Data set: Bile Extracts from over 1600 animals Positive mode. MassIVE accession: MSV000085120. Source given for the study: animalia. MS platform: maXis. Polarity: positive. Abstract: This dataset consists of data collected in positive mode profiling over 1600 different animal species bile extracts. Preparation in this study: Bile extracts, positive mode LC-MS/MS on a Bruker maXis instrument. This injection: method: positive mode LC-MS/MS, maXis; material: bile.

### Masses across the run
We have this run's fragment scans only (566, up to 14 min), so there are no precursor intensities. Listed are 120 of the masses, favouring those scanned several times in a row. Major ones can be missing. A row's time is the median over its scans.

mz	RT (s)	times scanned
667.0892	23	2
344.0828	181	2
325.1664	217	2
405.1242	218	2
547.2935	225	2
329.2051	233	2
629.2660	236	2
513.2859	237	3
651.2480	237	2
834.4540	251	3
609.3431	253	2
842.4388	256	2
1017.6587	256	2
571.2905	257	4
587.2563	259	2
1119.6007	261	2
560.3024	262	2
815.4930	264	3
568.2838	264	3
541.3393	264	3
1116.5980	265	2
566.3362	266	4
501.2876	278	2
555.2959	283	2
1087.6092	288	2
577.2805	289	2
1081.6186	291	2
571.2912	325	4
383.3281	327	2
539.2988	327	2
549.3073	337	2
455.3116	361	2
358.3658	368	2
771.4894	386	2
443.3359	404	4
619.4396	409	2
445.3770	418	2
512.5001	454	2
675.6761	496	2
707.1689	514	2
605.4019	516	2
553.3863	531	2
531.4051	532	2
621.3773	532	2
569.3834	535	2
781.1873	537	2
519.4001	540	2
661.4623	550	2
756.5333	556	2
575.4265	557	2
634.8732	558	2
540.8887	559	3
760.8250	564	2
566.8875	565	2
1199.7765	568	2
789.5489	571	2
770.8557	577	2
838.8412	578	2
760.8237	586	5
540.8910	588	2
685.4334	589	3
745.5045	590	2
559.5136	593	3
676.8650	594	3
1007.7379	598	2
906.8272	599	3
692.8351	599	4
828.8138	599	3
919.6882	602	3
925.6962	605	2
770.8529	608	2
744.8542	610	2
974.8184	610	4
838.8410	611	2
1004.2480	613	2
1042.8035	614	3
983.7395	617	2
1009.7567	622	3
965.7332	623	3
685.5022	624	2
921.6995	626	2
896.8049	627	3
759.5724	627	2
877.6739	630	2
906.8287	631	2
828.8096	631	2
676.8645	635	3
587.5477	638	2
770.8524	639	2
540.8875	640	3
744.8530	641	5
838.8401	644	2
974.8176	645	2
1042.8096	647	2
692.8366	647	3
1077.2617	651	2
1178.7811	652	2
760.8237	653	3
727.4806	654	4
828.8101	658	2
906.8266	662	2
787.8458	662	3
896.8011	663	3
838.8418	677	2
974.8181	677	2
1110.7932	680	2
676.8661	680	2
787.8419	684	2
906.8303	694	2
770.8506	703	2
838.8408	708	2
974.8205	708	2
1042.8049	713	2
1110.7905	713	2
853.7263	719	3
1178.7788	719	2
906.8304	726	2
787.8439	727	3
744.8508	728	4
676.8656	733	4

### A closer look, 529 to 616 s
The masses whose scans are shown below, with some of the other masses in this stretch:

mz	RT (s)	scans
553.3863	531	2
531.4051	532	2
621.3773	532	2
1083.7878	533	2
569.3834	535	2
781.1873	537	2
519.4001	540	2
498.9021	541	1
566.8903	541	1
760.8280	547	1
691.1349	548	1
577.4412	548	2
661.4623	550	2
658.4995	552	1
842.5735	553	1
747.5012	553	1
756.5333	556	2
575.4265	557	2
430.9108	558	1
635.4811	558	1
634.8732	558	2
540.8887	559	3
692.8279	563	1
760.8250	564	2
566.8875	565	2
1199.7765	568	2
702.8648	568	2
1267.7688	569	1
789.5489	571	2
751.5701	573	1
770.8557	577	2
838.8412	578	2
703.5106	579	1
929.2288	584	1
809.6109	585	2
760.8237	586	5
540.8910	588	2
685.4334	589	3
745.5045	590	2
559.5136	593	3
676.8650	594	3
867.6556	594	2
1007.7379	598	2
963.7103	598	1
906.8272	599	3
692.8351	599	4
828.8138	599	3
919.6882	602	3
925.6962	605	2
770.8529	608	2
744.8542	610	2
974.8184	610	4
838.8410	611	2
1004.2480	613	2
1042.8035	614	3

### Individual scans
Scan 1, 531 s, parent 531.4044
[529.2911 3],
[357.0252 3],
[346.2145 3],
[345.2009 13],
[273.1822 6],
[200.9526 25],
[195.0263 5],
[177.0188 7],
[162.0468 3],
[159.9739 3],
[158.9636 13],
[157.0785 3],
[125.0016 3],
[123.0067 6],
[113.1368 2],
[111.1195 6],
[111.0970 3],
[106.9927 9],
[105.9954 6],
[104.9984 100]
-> Tentative composition C30H59O5S+. This scan alone may not settle the call. Estimated probability 0.74.
Chance of each structure for C30H58O5S [M+H]+:
Didodecyl 3,3'-sulphinylbispropionate, CCCCCCCCCCCCOC(=O)CC[S+]([O-])CCC(=O)OCCCCCCCCCCCC 0.18
something else 0.82
Peak assignments:
273.1822: C18H25O2+

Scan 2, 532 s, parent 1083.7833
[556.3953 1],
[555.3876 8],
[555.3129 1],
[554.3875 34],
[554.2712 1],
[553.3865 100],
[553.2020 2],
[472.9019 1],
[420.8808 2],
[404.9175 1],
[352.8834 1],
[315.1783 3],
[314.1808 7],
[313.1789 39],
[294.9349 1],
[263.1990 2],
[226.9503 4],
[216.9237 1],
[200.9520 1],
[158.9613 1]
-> Tentative composition C60H116NaO10S2+. Another ion of the same compound would help confirm this. Some main peaks are unassigned, so the spectrum may be mixed.

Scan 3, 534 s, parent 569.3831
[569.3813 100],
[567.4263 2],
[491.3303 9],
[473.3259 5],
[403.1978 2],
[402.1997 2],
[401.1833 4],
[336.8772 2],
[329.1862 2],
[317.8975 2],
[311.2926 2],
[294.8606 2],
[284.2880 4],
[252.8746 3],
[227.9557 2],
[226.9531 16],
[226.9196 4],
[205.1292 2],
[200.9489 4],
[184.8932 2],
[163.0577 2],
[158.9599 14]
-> Ion formula C33H54NaO6+; adduct and structure open. Another ion of the same compound would help confirm this.

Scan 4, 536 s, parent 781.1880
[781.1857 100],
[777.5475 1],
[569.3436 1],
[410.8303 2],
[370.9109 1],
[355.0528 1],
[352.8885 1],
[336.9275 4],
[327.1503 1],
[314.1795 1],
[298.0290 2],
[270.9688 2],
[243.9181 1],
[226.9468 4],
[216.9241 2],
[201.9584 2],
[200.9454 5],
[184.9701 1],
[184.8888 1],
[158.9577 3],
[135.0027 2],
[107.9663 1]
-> Reads as siloxane background ion. This scan alone may not settle the call. Estimated probability 0.93.

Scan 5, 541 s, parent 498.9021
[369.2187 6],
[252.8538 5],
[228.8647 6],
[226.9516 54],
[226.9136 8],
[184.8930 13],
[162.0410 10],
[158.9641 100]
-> Reads as salt cluster ion. This scan alone may not settle the call. Estimated probability 0.78.

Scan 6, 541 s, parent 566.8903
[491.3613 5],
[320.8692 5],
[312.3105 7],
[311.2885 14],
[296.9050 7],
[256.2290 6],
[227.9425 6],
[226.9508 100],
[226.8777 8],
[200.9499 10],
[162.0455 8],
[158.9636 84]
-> Reads as salt cluster ion. Estimated probability 0.53.

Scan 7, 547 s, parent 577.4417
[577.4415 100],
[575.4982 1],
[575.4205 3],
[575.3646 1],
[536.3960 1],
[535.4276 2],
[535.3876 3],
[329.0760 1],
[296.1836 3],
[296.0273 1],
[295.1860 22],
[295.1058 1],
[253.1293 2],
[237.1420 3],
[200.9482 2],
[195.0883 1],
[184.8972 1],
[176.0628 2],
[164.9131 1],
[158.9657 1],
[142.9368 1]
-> Tentative composition C35H61O6+. This scan alone may not settle the call.

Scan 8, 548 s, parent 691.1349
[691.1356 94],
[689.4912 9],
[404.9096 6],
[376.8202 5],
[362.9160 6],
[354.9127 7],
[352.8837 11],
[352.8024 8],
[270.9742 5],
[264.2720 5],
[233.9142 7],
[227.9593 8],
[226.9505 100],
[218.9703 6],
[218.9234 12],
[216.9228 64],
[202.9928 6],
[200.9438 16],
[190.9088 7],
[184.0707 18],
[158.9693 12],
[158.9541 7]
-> Reads as inorganic or metal-containing ion. This scan alone may not settle the call. Estimated probability 0.78.

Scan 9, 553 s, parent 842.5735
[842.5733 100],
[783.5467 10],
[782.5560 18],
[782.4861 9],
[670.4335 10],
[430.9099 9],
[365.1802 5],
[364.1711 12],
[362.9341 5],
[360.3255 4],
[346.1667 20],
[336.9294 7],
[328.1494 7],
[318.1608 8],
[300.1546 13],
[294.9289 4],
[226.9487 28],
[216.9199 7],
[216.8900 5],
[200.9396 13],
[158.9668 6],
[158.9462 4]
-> Tentative composition C47H82NNaO8P+. This scan alone may not settle the call.

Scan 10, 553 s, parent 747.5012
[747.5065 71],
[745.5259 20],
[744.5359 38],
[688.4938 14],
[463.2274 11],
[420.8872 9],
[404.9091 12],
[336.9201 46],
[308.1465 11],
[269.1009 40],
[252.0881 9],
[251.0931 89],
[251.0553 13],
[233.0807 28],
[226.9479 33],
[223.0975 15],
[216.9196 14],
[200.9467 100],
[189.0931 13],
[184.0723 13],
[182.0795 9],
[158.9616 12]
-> Tentative composition C43H71O10+.

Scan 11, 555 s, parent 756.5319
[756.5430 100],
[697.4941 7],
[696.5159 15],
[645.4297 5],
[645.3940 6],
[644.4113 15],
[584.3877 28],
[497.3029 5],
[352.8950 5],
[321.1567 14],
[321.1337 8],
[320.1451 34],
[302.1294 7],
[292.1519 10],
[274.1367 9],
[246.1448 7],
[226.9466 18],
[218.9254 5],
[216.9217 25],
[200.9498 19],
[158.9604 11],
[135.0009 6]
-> Tentative composition C45H75NO6P+. Another ion of the same compound would help confirm this.

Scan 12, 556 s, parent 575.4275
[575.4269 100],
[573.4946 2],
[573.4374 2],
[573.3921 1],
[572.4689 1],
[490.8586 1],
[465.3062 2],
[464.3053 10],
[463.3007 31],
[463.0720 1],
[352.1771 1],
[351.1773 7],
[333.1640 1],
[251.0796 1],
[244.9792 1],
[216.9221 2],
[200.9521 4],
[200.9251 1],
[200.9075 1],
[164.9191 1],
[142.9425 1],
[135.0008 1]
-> C33H60NaO6+; most likely C33H60O6 as [M+Na]+. No structure assigned. This scan alone may not settle the call. Estimated probability 0.72.
Chance of each structure for C33H60O6 [M+Na]+:
tris(2-ethylhexyl) cyclohexane-1,2,4-tricarboxylate, CCCCC(CC)COC(=O)C1CCC(C(=O)OCC(CC)CCCC)C(C(=O)OCC(CC)CCCC)C1 0.22
tris(2-ethylhexyl) cyclohexane-1,3,5-tricarboxylate, CCCCC(CC)COC(=O)C1CC(C(=O)OCC(CC)CCCC)CC(C(=O)OCC(CC)CCCC)C1 0.07
tris(2-ethylhexyl) cyclohexane-1,2,3-tricarboxylate, CCCCC(CC)COC(=O)C1CCCC(C(=O)OCC(CC)CCCC)C1C(=O)OCC(CC)CCCC 0.03
something else 0.68
Peak assignments:
575.4269: C33H60NaO6+ (precursor)
463.3007: C25H44NaO6+
351.1773: C17H28NaO6+
333.1640: C17H26NaO5+

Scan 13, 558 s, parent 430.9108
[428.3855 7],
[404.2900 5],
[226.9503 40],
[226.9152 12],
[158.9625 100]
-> Reads as salt cluster ion. This scan alone may not settle the call. Estimated probability 0.78.

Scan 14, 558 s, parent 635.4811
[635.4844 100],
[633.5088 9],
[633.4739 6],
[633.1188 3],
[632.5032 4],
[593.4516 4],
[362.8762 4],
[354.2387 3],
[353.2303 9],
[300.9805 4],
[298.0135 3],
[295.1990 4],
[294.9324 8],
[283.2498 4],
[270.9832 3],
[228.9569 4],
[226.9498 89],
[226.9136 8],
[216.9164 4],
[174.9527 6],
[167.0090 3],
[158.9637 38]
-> Tentative composition C36H68NaO7+. This scan alone may not settle the call. Some main peaks are unassigned, so the spectrum may be mixed.

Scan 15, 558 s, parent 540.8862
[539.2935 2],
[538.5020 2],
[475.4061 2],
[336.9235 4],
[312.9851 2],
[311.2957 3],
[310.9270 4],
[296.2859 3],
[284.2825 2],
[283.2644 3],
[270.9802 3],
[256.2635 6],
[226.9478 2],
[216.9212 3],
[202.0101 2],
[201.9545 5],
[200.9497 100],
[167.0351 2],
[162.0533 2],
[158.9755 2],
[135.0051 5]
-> Reads as inorganic or metal-containing ion. Estimated probability 0.80.

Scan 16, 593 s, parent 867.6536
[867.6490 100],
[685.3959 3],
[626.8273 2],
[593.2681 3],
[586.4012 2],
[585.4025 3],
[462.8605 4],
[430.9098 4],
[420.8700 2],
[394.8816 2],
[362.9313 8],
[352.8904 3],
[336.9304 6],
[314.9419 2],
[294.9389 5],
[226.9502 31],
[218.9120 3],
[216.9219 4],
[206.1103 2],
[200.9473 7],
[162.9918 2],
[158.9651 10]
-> Tentative composition C49H92N2O8P+. This scan alone may not settle the call.

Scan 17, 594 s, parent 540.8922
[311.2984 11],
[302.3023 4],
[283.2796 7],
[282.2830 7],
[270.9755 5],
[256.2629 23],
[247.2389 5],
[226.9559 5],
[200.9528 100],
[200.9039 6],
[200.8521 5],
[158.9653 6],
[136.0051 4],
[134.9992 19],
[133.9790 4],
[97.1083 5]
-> Reads as inorganic or metal-containing ion. Estimated probability 0.80.

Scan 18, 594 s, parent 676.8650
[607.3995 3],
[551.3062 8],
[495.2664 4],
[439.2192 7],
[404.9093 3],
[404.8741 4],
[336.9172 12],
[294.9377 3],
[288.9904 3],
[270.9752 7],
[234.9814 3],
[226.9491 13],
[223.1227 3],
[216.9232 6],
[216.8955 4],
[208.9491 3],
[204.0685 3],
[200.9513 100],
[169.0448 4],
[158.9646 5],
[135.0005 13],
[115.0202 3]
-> Reads as inorganic or metal-containing ion. Estimated probability 0.80.

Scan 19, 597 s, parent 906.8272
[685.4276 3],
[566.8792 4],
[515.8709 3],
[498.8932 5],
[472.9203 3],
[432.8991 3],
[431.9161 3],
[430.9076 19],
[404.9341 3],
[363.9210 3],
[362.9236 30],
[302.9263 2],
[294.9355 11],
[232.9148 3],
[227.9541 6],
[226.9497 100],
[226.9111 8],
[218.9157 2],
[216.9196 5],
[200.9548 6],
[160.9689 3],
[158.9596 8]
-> Reads as salt cluster ion. Estimated probability 0.90.

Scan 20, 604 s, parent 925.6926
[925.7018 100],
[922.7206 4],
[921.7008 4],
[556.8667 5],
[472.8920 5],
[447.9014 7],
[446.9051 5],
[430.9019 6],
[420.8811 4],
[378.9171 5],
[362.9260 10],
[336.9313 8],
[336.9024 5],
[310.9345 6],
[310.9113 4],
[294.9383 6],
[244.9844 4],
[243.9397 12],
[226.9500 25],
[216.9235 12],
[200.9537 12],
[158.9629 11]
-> Tentative composition C52H98N2O9P+. This scan alone may not settle the call.

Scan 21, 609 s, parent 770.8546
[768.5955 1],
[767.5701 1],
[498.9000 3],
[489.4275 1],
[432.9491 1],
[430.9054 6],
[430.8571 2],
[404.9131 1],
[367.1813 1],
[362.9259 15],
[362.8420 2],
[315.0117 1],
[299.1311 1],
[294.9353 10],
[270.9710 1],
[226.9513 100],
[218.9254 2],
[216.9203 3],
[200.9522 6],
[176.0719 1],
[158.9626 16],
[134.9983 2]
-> Reads as salt cluster ion. Estimated probability 0.90.

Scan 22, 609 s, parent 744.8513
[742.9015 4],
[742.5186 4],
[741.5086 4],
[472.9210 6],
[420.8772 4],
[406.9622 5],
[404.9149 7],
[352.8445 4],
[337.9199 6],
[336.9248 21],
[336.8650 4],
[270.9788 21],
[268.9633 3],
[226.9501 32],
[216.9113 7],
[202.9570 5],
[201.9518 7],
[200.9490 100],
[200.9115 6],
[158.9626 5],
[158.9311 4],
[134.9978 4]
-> Likely salt cluster ion: C9H11N2O22Na9K+. Estimated probability 0.62.

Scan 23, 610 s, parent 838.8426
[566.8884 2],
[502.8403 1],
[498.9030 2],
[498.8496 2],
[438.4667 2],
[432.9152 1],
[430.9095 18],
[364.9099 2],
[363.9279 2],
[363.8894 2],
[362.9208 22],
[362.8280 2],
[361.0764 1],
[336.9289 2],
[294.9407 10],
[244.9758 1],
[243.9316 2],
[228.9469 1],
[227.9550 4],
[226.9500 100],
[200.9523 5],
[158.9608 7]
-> Reads as salt cluster ion. Estimated probability 0.89.

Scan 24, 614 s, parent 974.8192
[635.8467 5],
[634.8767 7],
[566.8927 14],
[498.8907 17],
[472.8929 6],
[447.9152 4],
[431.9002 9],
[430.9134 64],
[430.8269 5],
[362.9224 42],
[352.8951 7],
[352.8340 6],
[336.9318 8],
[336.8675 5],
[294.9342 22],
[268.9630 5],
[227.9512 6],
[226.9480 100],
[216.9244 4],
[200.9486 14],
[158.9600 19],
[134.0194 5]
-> Reads as salt cluster ion. Estimated probability 0.65.

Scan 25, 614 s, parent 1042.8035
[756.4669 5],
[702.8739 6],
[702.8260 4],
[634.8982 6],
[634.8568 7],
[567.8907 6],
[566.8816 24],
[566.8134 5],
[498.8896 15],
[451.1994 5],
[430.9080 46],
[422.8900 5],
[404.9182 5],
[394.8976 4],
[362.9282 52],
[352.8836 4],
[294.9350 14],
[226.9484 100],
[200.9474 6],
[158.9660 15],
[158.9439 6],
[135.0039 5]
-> Tentative composition C64H109NNaO8+. Another ion of the same compound would help confirm this. Some main peaks are unassigned, so the spectrum may be mixed.

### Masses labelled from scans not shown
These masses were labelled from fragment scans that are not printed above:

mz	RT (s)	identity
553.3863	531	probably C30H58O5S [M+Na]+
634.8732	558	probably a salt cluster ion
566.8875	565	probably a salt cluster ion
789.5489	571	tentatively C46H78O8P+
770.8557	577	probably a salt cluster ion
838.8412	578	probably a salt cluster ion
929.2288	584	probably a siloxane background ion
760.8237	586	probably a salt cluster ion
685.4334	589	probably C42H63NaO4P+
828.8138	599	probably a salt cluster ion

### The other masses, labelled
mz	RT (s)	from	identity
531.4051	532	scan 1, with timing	probably [M+H]+ of the molecule that gives 553.3863 (C30H58O5S)
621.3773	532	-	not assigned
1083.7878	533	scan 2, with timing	probably [2M+Na]+ of the molecule that gives 553.3863 (C30H58O5S)
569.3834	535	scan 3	probably C33H54NaO6+
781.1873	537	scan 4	probably a siloxane background ion
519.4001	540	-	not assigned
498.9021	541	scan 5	probably a salt cluster ion
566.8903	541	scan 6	probably a salt cluster ion
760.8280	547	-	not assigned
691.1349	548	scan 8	probably an inorganic or metal-containing ion
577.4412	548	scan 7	tentatively C35H61O6+
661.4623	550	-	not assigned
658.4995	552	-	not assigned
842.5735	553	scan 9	tentatively C47H82NNaO8P+
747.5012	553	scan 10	tentatively C43H71O10+
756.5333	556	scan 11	tentatively C45H75NO6P+
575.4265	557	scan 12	probably C33H60O6 [M+Na]+
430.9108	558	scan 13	probably a salt cluster ion
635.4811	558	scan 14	tentatively C36H68NaO7+ (the spectrum may be mixed)
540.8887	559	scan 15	probably an inorganic or metal-containing ion
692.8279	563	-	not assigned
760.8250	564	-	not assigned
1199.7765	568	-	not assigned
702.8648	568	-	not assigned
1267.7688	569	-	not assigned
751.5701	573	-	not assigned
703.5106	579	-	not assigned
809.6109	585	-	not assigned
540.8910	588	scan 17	probably an inorganic or metal-containing ion
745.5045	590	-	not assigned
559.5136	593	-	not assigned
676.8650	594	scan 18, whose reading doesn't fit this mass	not assigned
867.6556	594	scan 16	tentatively C49H92N2O8P+
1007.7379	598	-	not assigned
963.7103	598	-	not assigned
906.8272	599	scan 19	probably a salt cluster ion
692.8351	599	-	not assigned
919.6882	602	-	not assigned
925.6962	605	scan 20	tentatively C52H98N2O9P+
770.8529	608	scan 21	probably a salt cluster ion
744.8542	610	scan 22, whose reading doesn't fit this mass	not assigned
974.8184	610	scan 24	probably a salt cluster ion
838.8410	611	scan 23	probably a salt cluster ion
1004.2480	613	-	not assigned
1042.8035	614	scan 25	tentatively C64H109NNaO8+ (the spectrum may be mixed)

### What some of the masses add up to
- At 531 s, 3 masses probably come from one molecule, C30H58O5S: 553.3863 [M+Na]+, 531.4051 [M+H]+ and 1083.7878 [2M+Na]+.